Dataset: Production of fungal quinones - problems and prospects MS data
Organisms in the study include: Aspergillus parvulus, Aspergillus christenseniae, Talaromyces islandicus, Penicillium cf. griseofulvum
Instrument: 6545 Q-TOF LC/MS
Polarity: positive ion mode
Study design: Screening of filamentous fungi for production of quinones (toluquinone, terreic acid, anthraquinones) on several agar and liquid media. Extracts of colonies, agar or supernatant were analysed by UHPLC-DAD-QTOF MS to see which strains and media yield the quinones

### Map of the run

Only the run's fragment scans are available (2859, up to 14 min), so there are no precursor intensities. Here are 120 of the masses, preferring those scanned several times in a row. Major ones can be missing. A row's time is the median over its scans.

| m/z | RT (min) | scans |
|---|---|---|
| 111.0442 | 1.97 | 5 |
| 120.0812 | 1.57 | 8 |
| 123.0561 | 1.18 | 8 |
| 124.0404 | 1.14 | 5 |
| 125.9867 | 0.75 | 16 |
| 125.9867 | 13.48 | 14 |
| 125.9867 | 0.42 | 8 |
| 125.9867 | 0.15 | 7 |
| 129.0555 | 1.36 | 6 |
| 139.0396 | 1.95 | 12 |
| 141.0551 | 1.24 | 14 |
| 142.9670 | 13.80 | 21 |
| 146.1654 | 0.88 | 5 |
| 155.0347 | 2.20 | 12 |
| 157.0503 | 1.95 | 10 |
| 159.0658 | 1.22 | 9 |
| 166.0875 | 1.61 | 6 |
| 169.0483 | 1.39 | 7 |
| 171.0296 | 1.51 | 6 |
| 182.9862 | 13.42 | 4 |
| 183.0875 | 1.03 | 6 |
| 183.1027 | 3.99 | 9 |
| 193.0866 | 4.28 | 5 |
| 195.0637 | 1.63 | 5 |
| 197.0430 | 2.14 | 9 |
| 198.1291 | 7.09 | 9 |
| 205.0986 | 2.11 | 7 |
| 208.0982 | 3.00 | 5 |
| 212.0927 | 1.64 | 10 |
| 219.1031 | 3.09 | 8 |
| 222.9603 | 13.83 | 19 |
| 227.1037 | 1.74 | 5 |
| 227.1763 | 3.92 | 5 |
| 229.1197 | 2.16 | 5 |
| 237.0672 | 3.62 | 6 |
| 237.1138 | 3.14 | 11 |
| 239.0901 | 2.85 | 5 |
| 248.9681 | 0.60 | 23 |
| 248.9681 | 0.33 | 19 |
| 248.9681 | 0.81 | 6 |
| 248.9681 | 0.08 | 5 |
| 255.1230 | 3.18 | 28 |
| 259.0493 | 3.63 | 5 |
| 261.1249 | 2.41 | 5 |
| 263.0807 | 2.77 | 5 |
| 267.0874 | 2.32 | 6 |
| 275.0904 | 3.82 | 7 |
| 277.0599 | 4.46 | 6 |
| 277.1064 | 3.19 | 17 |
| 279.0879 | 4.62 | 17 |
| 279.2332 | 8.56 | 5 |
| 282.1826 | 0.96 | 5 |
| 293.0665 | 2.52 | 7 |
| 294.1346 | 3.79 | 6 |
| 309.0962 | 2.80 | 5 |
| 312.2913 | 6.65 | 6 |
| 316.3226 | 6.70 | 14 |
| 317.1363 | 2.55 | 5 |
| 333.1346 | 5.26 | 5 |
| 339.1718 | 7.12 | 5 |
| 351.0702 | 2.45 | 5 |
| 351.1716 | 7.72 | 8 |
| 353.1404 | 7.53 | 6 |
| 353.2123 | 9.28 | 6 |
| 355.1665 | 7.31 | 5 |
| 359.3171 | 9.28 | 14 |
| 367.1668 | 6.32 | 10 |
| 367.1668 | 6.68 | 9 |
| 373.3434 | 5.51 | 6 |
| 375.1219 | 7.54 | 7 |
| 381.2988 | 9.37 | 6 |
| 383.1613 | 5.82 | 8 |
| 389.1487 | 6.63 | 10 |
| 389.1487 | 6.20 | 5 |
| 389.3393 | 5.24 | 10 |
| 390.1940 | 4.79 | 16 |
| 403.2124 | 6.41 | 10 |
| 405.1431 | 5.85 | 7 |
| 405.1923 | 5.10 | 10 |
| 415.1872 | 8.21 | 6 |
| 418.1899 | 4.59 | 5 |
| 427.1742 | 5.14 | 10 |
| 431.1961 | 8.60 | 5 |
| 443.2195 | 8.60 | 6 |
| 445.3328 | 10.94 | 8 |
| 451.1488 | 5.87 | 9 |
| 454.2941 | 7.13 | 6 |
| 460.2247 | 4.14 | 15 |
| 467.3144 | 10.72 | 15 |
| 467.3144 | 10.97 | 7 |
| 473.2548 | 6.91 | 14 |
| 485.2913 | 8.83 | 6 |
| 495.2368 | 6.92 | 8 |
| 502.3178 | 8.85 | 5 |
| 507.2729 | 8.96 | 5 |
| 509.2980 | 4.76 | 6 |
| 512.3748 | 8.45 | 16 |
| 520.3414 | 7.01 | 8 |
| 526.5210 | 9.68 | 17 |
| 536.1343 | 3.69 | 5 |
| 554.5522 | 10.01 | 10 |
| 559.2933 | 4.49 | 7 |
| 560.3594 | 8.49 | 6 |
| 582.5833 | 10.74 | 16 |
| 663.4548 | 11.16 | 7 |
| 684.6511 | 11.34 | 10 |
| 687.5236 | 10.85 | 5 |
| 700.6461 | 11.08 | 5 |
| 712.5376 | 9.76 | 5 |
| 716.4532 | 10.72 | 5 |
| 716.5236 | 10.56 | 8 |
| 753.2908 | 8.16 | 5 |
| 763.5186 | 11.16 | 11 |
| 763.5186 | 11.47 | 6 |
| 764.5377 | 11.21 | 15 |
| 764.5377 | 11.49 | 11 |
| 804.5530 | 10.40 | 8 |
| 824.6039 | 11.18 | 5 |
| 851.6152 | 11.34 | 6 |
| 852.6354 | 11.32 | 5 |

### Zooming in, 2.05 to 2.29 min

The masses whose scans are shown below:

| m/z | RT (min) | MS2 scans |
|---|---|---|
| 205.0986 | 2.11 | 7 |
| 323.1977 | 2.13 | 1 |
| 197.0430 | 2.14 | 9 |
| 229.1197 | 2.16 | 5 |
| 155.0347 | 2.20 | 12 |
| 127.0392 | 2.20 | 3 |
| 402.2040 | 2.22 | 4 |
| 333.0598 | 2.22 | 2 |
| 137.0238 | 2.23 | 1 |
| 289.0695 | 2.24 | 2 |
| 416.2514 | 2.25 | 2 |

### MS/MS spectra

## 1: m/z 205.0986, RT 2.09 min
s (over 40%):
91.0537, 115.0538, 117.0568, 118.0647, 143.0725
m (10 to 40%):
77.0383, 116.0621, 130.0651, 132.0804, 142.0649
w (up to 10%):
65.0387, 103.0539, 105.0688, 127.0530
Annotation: C11H12N2O2, seen as [M+H]+. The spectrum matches Tryptophan, NC(Cc1c[nH]c2ccccc12)C(=O)O (MSI level 2). Belongs to Organoheterocyclic compounds > Indoles and derivatives.
Annotated peaks:
  143.0725 = C10H9N+•
  142.0649 = C10H8N+ loss of CH5NO2
  132.0804 = C9H10N+ (piece *Cc1c[nH]c2ccccc12)
  130.0651 = C9H8N+ indolylmethyl (quinolinium)
  127.0530 = C10H7+ loss of CH6N2O2
  118.0647 = C8H8N+ (piece *c1c[nH]c2ccccc12)
  117.0568 = C8H7N+•
  116.0621 = C9H8+•
  115.0538 = C9H7+ loss of C2H6N2O2
  105.0688 = C8H9+ loss of C3H4N2O2
  103.0539 = C8H7+ loss of C3H6N2O2
  91.0537 = C7H7+ loss of C4H6N2O2
  77.0383 = C6H5+ phenyl
  65.0387 = C5H5+ loss of C6H8N2O2

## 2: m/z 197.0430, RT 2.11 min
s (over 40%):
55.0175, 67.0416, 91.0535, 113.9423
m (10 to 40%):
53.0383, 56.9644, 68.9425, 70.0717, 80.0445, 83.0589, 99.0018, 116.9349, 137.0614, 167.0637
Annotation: Tentative composition C7H10NaO5+. Another ion of the same compound would help confirm this. Much of the strong signal is not assigned to this ion.

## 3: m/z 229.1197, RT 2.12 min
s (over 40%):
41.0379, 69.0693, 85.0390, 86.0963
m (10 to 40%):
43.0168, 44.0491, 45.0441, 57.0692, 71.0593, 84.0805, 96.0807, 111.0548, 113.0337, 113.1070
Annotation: Likely formula C10H16N2O4 ([M+H]+, ion C10H17N2O4+). Estimated probability 0.97. Likely class: Carboxylic acids and derivatives.
Structure candidates for C10H16N2O4 [M+H]+, most likely first:
  0.14 CC(C)CC1NC(=O)C(CC(=O)O)NC1=O
  0.86 other
Annotated peaks:
  113.1070 = C6H13N2+ loss of C4H4O4
  113.0337 = C4H5N2O2+ loss of C6H12O2
  111.0548 = C5H7N2O+ loss of C5H10O3
  96.0807 = C6H10N+ loss of C4H7NO4
  86.0963 = C5H12N+ loss of C5H5NO4
  85.0390 = C3H5N2O+ loss of C7H12O3
  84.0805 = C5H10N+ loss of C5H7NO4
  71.0593 = C3H7N2+ loss of C7H10O4
  69.0693 = C5H9+ loss of C5H8N2O4
  57.0692 = C4H9+ loss of C6H8N2O4
  44.0491 = C2H6N+ loss of C8H11NO4
  43.0168 = C2H3O+ loss of C8H14N2O3
  41.0379 = C3H5+ loss of C7H12N2O4

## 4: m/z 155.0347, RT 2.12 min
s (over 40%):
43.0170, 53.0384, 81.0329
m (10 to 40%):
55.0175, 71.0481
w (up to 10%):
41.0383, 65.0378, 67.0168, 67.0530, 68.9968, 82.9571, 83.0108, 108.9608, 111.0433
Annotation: Likely formula C7H6O4 ([M+H]+, ion C7H7O4+). Estimated probability 0.96.
Structure candidates for C7H6O4 [M+H]+, most likely first:
  0.07 Terreic acid, CC1=C(O)C(=O)C2OC2C1=O
  0.05 patulin, O=C1C=C2C(=CCOC2O)O1
  0.88 other
Annotated peaks:
  81.0329 = C5H5O+ loss of C2H2O3
  71.0481 = C4H7O+ loss of C3O3
  55.0175 = C3H3O+ loss of C4H4O3
  53.0384 = C4H5+ loss of C3H2O4
  43.0170 = C2H3O+ loss of C5H4O3
  41.0383 = C3H5+ loss of C4H2O4

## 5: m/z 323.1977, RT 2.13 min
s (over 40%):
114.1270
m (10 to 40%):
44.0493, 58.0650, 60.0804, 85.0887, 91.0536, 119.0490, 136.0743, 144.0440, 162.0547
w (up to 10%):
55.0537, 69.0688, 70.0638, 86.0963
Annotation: Tentative composition C17H27N2O4+. Estimated probability 0.54.
Annotated peaks:
  162.0547 = C9H8NO2+ loss of C8H19NO2
  144.0440 = C9H6NO+
  136.0743 = C8H10NO+ loss of C9H17NO3
  119.0490 = C8H7O+
  114.1270 = C7H16N+
  91.0536 = C7H7+
  86.0963 = C5H12N+
  70.0638 = C4H8N+
  69.0688 = C5H9+
  60.0804 = C3H10N+
  58.0650 = C3H8N+
  55.0537 = C4H7+
  44.0493 = C2H6N+

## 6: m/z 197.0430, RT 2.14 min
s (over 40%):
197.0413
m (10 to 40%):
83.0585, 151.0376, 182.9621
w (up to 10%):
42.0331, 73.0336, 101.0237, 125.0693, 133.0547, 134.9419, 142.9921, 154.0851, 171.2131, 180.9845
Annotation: Tentative composition C7H10NaO5+. Another ion of the same compound would help confirm this.

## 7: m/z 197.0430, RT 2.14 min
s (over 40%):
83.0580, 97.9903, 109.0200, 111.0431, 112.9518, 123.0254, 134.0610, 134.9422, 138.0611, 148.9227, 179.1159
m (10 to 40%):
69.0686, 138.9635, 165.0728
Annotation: Composition C7H10NaO5+; not identified further. Another ion of the same compound would help confirm this. Much of the strong signal is not assigned to this ion.

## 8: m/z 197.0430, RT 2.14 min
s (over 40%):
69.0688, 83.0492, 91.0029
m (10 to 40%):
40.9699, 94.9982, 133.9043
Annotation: Likely formula C7H10O5 ([M+Na]+, ion C7H10NaO5+). Another ion of the same compound would help confirm this. Estimated probability 0.77.
Annotated peaks:
  91.0029 = C2H3O4+ loss of C5H7NaO
  83.0492 = C5H7O+ loss of C2H3NaO4
  69.0688 = C5H9+ loss of C2HNaO5

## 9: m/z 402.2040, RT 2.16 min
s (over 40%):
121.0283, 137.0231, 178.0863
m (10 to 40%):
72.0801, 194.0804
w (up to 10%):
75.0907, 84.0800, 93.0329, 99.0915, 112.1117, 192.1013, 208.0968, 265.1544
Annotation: Tentative composition C21H28N3O5+. Estimated probability 0.70. Likely class: Benzene and substituted derivatives.
Annotated peaks:
  265.1544 = C14H21N2O3+ loss of C7H7NO2
  194.0804 = C10H12NO3+
  178.0863 = C10H12NO2+
  137.0231 = C7H5O3+
  121.0283 = C7H5O2+
  72.0801 = C4H10N+

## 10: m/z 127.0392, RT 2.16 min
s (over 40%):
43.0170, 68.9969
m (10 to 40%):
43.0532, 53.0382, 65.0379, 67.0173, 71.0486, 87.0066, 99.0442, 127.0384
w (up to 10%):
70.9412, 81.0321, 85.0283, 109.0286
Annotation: Composition C6H7O3+; not identified further. Estimated probability 0.99. Likely class: Pyrans.
Annotated peaks:
  127.0384 = C6H7O3+ precursor
  109.0286 = C6H5O2+ loss of H2O
  99.0442 = C5H7O2+ loss of CO
  87.0066 = C3H3O3+ loss of C3H4
  85.0283 = C4H5O2+ loss of C2H2O
  81.0321 = C5H5O+ loss of CH2O2
  71.0486 = C4H7O+ loss of C2O2
  68.9969 = C3HO2+ loss of C3H6O
  67.0173 = C4H3O+ loss of C2H4O2
  65.0379 = C5H5+ loss of CH2O3
  53.0382 = C4H5+ loss of C2H2O3
  43.0532 = C3H7+ loss of C3O3
  43.0170 = C2H3O+ loss of C4H4O2

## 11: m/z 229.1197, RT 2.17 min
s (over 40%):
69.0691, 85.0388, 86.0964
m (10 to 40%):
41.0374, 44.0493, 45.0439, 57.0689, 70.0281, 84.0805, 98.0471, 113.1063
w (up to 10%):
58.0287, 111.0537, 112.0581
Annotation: Likely formula C10H16N2O4 ([M+H]+, ion C10H17N2O4+). Estimated probability 0.95. Likely class: Carboxylic acids and derivatives.
Structure candidates for C10H16N2O4 [M+H]+, most likely first:
  0.14 CC(C)CC1NC(=O)C(CC(=O)O)NC1=O
  0.86 other
Annotated peaks:
  113.1063 = C6H13N2+ loss of C4H4O4
  111.0537 = C5H7N2O+ loss of C5H10O3
  86.0964 = C5H12N+ loss of C5H5NO4
  85.0388 = C3H5N2O+ loss of C7H12O3
  84.0805 = C5H10N+ loss of C5H7NO4
  70.0281 = C3H4NO+ loss of C7H13NO3
  69.0691 = C5H9+ loss of C5H8N2O4
  58.0287 = C2H4NO+ loss of C8H13NO3
  57.0689 = C4H9+ loss of C6H8N2O4
  44.0493 = C2H6N+ loss of C8H11NO4
  41.0374 = C3H5+ loss of C7H12N2O4

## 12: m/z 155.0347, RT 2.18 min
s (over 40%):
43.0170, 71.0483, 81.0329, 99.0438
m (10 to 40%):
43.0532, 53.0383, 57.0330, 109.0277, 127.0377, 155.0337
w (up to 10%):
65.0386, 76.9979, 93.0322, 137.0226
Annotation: Likely formula C7H6O4 ([M+H]+, ion C7H7O4+). Estimated probability 0.99. Likely class: Pyrans.
Structure candidates for C7H6O4 [M+H]+, most likely first:
  0.15 Terreic acid, CC1=C(O)C(=O)C2OC2C1=O
  0.08 patulin, O=C1C=C2C(=CCOC2O)O1
  0.04 neopatulin, O=C1C=C2COC(O)C=C2O1
  0.73 other
Annotated peaks:
  155.0337 = C7H7O4+ precursor
  137.0226 = C7H5O3+ loss of H2O
  127.0377 = C6H7O3+ loss of CO
  109.0277 = C6H5O2+ loss of CH2O2
  99.0438 = C5H7O2+ loss of C2O2
  93.0322 = C6H5O+ loss of CH2O3
  81.0329 = C5H5O+ loss of C2H2O3
  71.0483 = C4H7O+ loss of C3O3
  65.0386 = C5H5+ loss of C2H2O4
  57.0330 = C3H5O+ loss of C4H2O3
  53.0383 = C4H5+ loss of C3H2O4
  43.0170 = C2H3O+ loss of C5H4O3

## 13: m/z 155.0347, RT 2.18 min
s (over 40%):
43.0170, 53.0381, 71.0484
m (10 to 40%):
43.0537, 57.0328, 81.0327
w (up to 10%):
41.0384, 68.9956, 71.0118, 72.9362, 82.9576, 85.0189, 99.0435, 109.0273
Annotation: Likely formula C7H6O4 ([M+H]+, ion C7H7O4+). Estimated probability 0.96.
Structure candidates for C7H6O4 [M+H]+, most likely first:
  0.07 Terreic acid, CC1=C(O)C(=O)C2OC2C1=O
  0.05 patulin, O=C1C=C2C(=CCOC2O)O1
  0.88 other
Annotated peaks:
  109.0273 = C6H5O2+ loss of CH2O2
  99.0435 = C5H7O2+ loss of C2O2
  81.0327 = C5H5O+ loss of C2H2O3
  71.0484 = C4H7O+ loss of C3O3
  71.0118 = C3H3O2+ loss of C4H4O2
  57.0328 = C3H5O+ loss of C4H2O3
  53.0381 = C4H5+ loss of C3H2O4
  43.0170 = C2H3O+ loss of C5H4O3
  41.0384 = C3H5+ loss of C4H2O4

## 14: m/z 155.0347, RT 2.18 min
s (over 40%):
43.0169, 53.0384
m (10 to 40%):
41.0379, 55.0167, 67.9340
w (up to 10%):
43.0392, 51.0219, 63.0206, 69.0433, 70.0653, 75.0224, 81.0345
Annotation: Likely formula C7H6O4 ([M+H]+, ion C7H7O4+). Estimated probability 0.96.
Structure candidates for C7H6O4 [M+H]+, most likely first:
  0.23 3-methyl-4-oxopyran-2-carboxylic acid, Cc1c(C(=O)O)occc1=O
  0.09 Cc1occc(=O)c1C(=O)O (in silico)
  0.05 2-acetyl-3-hydroxypyran-4-one, CC(=O)c1occc(=O)c1O
  0.63 other
Annotated peaks:
  81.0345 = C5H5O+ loss of C2H2O3
  55.0167 = C3H3O+ loss of C4H4O3
  53.0384 = C4H5+ loss of C3H2O4
  51.0219 = C4H3+ loss of C3H4O4
  43.0169 = C2H3O+ loss of C5H4O3
  41.0379 = C3H5+ loss of C4H2O4

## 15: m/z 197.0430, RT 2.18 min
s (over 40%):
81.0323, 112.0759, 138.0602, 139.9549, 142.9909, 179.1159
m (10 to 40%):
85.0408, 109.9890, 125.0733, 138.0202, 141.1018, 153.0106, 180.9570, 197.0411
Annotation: Composition C7H10NaO5+; not identified further. Another ion of the same compound would help confirm this. Much of the strong signal is not assigned to this ion.

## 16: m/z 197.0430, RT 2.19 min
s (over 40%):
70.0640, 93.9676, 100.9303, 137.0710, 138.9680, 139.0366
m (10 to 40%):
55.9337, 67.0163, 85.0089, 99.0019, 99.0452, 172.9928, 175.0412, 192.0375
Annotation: Formula: undetermined. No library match.

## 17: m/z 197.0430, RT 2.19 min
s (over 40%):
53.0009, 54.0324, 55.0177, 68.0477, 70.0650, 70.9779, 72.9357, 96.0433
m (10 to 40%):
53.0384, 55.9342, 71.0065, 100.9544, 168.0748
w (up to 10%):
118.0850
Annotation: Small ions: 118.0850 C5H12NO2+, 55.0177 C3H3O+, 54.0324 C3H4N+, 53.0384 C4H5+. Formula: undetermined. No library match.

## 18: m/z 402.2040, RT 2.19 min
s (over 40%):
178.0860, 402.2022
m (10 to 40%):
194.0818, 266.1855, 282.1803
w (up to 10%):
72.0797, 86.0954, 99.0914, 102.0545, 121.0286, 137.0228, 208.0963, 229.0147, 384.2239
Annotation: Tentative composition C21H28N3O5+. Estimated probability 0.70. Likely class: Benzene and substituted derivatives.
Annotated peaks:
  402.2022 = C21H28N3O5+ precursor
  282.1803 = C14H24N3O3+ loss of C7H4O2
  266.1855 = C14H24N3O2+ loss of C7H4O3
  208.0963 = C11H14NO3+ loss of C10H14N2O2
  194.0818 = C10H12NO3+
  178.0860 = C10H12NO2+
  137.0228 = C7H5O3+
  121.0286 = C7H5O2+
  86.0954 = C5H12N+
  72.0797 = C4H10N+

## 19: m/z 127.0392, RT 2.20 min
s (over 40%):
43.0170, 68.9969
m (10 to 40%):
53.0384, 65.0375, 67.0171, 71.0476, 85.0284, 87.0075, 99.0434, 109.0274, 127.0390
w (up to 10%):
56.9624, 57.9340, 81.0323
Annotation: Composition C6H7O3+; not identified further. Estimated probability 0.99. Likely class: Pyrans.
Annotated peaks:
  127.0390 = C6H7O3+ precursor
  109.0274 = C6H5O2+ loss of H2O
  99.0434 = C5H7O2+ loss of CO
  87.0075 = C3H3O3+ loss of C3H4
  85.0284 = C4H5O2+ loss of C2H2O
  81.0323 = C5H5O+ loss of CH2O2
  68.9969 = C3HO2+ loss of C3H6O
  67.0171 = C4H3O+ loss of C2H4O2
  65.0375 = C5H5+ loss of CH2O3
  53.0384 = C4H5+ loss of C2H2O3
  43.0170 = C2H3O+ loss of C4H4O2

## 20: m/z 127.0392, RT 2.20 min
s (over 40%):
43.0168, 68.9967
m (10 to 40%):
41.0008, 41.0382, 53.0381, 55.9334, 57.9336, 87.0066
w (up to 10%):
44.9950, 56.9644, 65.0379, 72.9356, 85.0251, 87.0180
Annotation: Composition C6H7O3+; not identified further. Estimated probability 0.99.
Annotated peaks:
  87.0066 = C3H3O3+ loss of C3H4
  68.9967 = C3HO2+ loss of C3H6O
  65.0379 = C5H5+ loss of CH2O3
  53.0381 = C4H5+ loss of C2H2O3
  43.0168 = C2H3O+ loss of C4H4O2
  41.0382 = C3H5+ loss of C3H2O3

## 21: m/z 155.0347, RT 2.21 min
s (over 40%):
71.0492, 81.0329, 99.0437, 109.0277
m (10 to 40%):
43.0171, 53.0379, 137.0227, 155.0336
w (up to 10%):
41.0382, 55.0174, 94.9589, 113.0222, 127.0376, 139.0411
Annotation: Likely formula C7H6O4 ([M+H]+, ion C7H7O4+). Estimated probability 0.97. Likely class: Organooxygen compounds.
Annotated peaks:
  155.0336 = C7H7O4+ precursor
  137.0227 = C7H5O3+ loss of H2O
  127.0376 = C6H7O3+ loss of CO
  113.0222 = C5H5O3+ loss of C2H2O
  109.0277 = C6H5O2+ loss of CH2O2
  99.0437 = C5H7O2+ loss of C2O2
  81.0329 = C5H5O+ loss of C2H2O3
  71.0492 = C4H7O+ loss of C3O3
  55.0174 = C3H3O+ loss of C4H4O3
  53.0379 = C4H5+ loss of C3H2O4
  43.0171 = C2H3O+ loss of C5H4O3
  41.0382 = C3H5+ loss of C4H2O4

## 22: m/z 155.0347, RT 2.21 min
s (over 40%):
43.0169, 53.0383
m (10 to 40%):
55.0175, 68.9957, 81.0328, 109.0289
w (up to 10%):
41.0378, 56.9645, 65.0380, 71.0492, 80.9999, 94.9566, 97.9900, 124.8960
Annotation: Likely formula C7H6O4 ([M+H]+, ion C7H7O4+). Estimated probability 0.94.
Structure candidates for C7H6O4 [M+H]+, most likely first:
  0.06 Terreic acid, CC1=C(O)C(=O)C2OC2C1=O
  0.05 patulin, O=C1C=C2C(=CCOC2O)O1
  0.89 other
Annotated peaks:
  109.0289 = C6H5O2+ loss of CH2O2
  81.0328 = C5H5O+ loss of C2H2O3
  71.0492 = C4H7O+ loss of C3O3
  68.9957 = C3HO2+ loss of C4H6O2
  65.0380 = C5H5+ loss of C2H2O4
  55.0175 = C3H3O+ loss of C4H4O3
  53.0383 = C4H5+ loss of C3H2O4
  43.0169 = C2H3O+ loss of C5H4O3
  41.0378 = C3H5+ loss of C4H2O4

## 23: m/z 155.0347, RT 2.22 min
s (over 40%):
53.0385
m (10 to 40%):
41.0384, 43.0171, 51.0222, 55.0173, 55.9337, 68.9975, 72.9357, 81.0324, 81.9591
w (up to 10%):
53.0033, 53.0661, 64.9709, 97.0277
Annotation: Likely formula C7H6O4 ([M+H]+, ion C7H7O4+). Estimated probability 0.94.
Structure candidates for C7H6O4 [M+H]+, most likely first:
  0.23 3-methyl-4-oxopyran-2-carboxylic acid, Cc1c(C(=O)O)occc1=O
  0.09 Cc1occc(=O)c1C(=O)O (in silico)
  0.05 2-acetyl-3-hydroxypyran-4-one, CC(=O)c1occc(=O)c1O
  0.63 other
Annotated peaks:
  97.0277 = C5H5O2+ loss of C2H2O2
  81.0324 = C5H5O+ loss of C2H2O3
  68.9975 = C3HO2+ loss of C4H6O2
  55.0173 = C3H3O+ loss of C4H4O3
  53.0385 = C4H5+ loss of C3H2O4
  51.0222 = C4H3+ loss of C3H4O4
  43.0171 = C2H3O+ loss of C5H4O3
  41.0384 = C3H5+ loss of C4H2O4

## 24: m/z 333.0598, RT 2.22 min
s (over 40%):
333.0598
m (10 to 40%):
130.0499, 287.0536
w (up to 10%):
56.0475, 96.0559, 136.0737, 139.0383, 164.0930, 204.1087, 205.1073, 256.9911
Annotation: Precursor loses CH2O2 to 287.0536. Small ions: 130.0499 C5H8NO3+. Formula: undetermined. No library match.

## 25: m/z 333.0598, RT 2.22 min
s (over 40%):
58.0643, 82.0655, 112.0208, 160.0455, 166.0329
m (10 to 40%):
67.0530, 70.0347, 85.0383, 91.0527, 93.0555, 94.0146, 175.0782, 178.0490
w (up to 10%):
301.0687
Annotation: Small ions: 85.0383 C3H5N2O+, 82.0655 C5H8N+, 58.0643 C3H8N+. Formula: undetermined. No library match.

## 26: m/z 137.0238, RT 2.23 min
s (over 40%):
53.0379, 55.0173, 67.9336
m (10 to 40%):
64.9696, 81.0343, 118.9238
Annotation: Composition C7H5O3+; not identified further. Estimated probability 0.99.
Structure candidates for C7H4O3 [M+H]+, most likely first:
  0.07 1,3-benzodioxol-2-one, O=c1oc2ccccc2o1
  0.05 3,8-dioxabicyclo[5.1.0]octa-1,4,6-triene-2-carbaldehyde, O=Cc1occcc2oc1-2
  0.88 other
Annotated peaks:
  81.0343 = C5H5O+ loss of C2O2
  55.0173 = C3H3O+ loss of C4H2O2
  53.0379 = C4H5+ loss of C3O3

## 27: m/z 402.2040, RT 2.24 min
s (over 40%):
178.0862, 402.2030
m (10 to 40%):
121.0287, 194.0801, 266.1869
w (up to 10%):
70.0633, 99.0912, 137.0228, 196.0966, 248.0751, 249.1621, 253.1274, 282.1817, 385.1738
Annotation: Tentative composition C21H28N3O5+. Estimated probability 0.70. Likely class: Benzene and substituted derivatives.
Annotated peaks:
  402.2030 = C21H28N3O5+ precursor
  196.0966 = C10H14NO3+
  194.0801 = C10H12NO3+
  178.0862 = C10H12NO2+
  137.0228 = C7H5O3+
  121.0287 = C7H5O2+
  99.0912 = C5H11N2+

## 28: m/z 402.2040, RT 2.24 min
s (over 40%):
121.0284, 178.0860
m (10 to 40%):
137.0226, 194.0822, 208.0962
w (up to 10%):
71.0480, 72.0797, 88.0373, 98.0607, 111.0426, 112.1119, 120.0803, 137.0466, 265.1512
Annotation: Tentative composition C21H28N3O5+. Estimated probability 0.70. Likely class: Benzene and substituted derivatives.
Annotated peaks:
  208.0962 = C11H14NO3+ loss of C10H14N2O2
  194.0822 = C13H10N2+•
  178.0860 = C10H12NO2+
  137.0226 = C7H5O3+
  121.0284 = C7H5O2+
  120.0803 = C8H10N+
  112.1119 = C7H14N+
  98.0607 = C5H8NO+
  72.0797 = C4H10N+
  71.0480 = C4H7O+

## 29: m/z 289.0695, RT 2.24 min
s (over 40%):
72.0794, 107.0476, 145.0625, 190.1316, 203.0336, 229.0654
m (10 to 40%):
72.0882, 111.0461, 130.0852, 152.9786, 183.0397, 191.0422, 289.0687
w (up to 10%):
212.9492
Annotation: Tentative composition C13H14NaO6+. Another ion of the same compound would help confirm this. Estimated probability 0.76.
Annotated peaks:
  289.0687 = C13H14NaO6+ precursor
  203.0336 = C11H7O4+
  183.0397 = C10H8NaO2+ loss of C3H6O4
  152.9786 = C4H2NaO5+ loss of C9H12O
  145.0625 = C8H10NaO+ loss of C5H4O5

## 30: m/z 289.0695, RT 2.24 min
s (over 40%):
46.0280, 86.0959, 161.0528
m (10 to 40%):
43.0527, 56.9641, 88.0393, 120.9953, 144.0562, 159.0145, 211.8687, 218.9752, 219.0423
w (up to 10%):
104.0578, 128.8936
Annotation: Small ions: 88.0393 C3H6NO2+, 86.0959 C5H12N+. Often a marker: 86.0959 (leucine or isoleucine immonium); isomers are possible. Formula: undetermined. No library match.

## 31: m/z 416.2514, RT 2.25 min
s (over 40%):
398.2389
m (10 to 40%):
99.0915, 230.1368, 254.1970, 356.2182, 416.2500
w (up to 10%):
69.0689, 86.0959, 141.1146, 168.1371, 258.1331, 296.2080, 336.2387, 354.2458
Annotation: Precursor loses H2O to 398.2389, C6H10O5 to 254.1970. Small ions: 99.0915 C5H11N2+. Tentative formulas, best first: C18H34N5O6+, score 0.21. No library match.

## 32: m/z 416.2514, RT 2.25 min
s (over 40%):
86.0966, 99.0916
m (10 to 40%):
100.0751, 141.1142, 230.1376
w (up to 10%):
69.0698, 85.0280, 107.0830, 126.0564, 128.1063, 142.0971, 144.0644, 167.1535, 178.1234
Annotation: Small ions: 167.1535 C10H19N2+, 99.0916 C5H11N2+, 86.0966 C5H12N+, 85.0280 C4H5O2+, 69.0698 C5H9+. Often a marker: 86.0966 (leucine or isoleucine immonium); isomers are possible. Formula: undetermined. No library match.

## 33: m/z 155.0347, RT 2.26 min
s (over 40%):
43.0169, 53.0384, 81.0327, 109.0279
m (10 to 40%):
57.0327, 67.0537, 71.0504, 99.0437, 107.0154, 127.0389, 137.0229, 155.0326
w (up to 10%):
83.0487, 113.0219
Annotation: Likely formula C7H6O4 ([M+H]+, ion C7H7O4+). Estimated probability 0.96. Likely class: Organooxygen compounds.
Annotated peaks:
  155.0326 = C7H7O4+ precursor
  137.0229 = C7H5O3+ loss of H2O
  127.0389 = C6H7O3+ loss of CO
  113.0219 = C5H5O3+ loss of C2H2O
  109.0279 = C6H5O2+ loss of CH2O2
  99.0437 = C5H7O2+ loss of C2O2
  83.0487 = C5H7O+ loss of C2O3
  81.0327 = C5H5O+ loss of C2H2O3
  67.0537 = C5H7+ loss of C2O4
  57.0327 = C3H5O+ loss of C4H2O3
  53.0384 = C4H5+ loss of C3H2O4
  43.0169 = C2H3O+ loss of C5H4O3

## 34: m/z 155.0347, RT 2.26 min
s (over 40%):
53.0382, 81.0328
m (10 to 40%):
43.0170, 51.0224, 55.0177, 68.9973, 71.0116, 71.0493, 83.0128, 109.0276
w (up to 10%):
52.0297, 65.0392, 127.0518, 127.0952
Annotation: Likely formula C7H6O4 ([M+H]+, ion C7H7O4+). Estimated probability 0.96.
Structure candidates for C7H6O4 [M+H]+, most likely first:
  0.12 2,5-dihydroxybenzoic acid, O=C(O)c1cc(O)ccc1O
  0.12 2,3-Dihydroxybenzoic acid, O=C(O)c1cccc(O)c1O
  0.08 2,4-Dihydroxybenzoic acid, O=C(O)c1ccc(O)cc1O
  0.07 6-methyl-2-oxopyran-3-carboxylic acid, Cc1ccc(C(=O)O)c(=O)o1
  0.04 2,5,6-trihydroxycyclohepta-2,4,6-trien-1-one, O=c1cc(O)c(O)ccc1O
  0.57 other
Annotated peaks:
  109.0276 = C6H5O2+ loss of CH2O2
  83.0128 = C4H3O2+ loss of C3H4O2
  81.0328 = C5H5O+ loss of C2H2O3
  71.0493 = C4H7O+ loss of C3O3
  71.0116 = C3H3O2+ loss of C4H4O2
  68.9973 = C3HO2+ loss of C4H6O2
  65.0392 = C5H5+ loss of C2H2O4
  55.0177 = C3H3O+ loss of C4H4O3
  53.0382 = C4H5+ loss of C3H2O4
  51.0224 = C4H3+ loss of C3H4O4
  43.0170 = C2H3O+ loss of C5H4O3

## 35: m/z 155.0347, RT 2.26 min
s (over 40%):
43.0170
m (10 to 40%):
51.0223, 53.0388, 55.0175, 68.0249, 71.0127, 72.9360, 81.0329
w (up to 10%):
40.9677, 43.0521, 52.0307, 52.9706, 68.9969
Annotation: Likely formula C7H6O4 ([M+H]+, ion C7H7O4+). Estimated probability 0.95.
Structure candidates for C7H6O4 [M+H]+, most likely first:
  0.23 3-methyl-4-oxopyran-2-carboxylic acid, Cc1c(C(=O)O)occc1=O
  0.09 Cc1occc(=O)c1C(=O)O (in silico)
  0.05 2-acetyl-3-hydroxypyran-4-one, CC(=O)c1occc(=O)c1O
  0.63 other
Annotated peaks:
  81.0329 = C5H5O+ loss of C2H2O3
  71.0127 = C3H3O2+ loss of C4H4O2
  68.9969 = C3HO2+ loss of C4H6O2
  55.0175 = C3H3O+ loss of C4H4O3
  53.0388 = C4H5+ loss of C3H2O4
  51.0223 = C4H3+ loss of C3H4O4
  43.0170 = C2H3O+ loss of C5H4O3

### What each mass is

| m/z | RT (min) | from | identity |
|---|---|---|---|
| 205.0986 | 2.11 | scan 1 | putatively Tryptophan, C11H12N2O2 [M+H]+ |
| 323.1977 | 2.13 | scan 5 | tentatively C17H27N2O4+ |
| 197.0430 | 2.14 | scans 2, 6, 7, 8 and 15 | probably C7H10O5 [M+Na]+ |
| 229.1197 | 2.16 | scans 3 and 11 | probably C10H16N2O4 [M+H]+ |
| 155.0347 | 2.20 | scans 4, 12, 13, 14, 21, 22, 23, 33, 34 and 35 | probably C7H6O4 [M+H]+ |
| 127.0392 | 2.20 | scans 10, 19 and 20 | C6H7O3+ |
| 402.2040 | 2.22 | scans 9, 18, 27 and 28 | tentatively C21H28N3O5+ |
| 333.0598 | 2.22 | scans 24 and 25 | unknown |
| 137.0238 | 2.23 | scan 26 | C7H5O3+ |
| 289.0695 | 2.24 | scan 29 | tentatively C13H14NaO6+ |
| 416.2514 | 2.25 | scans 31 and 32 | unknown |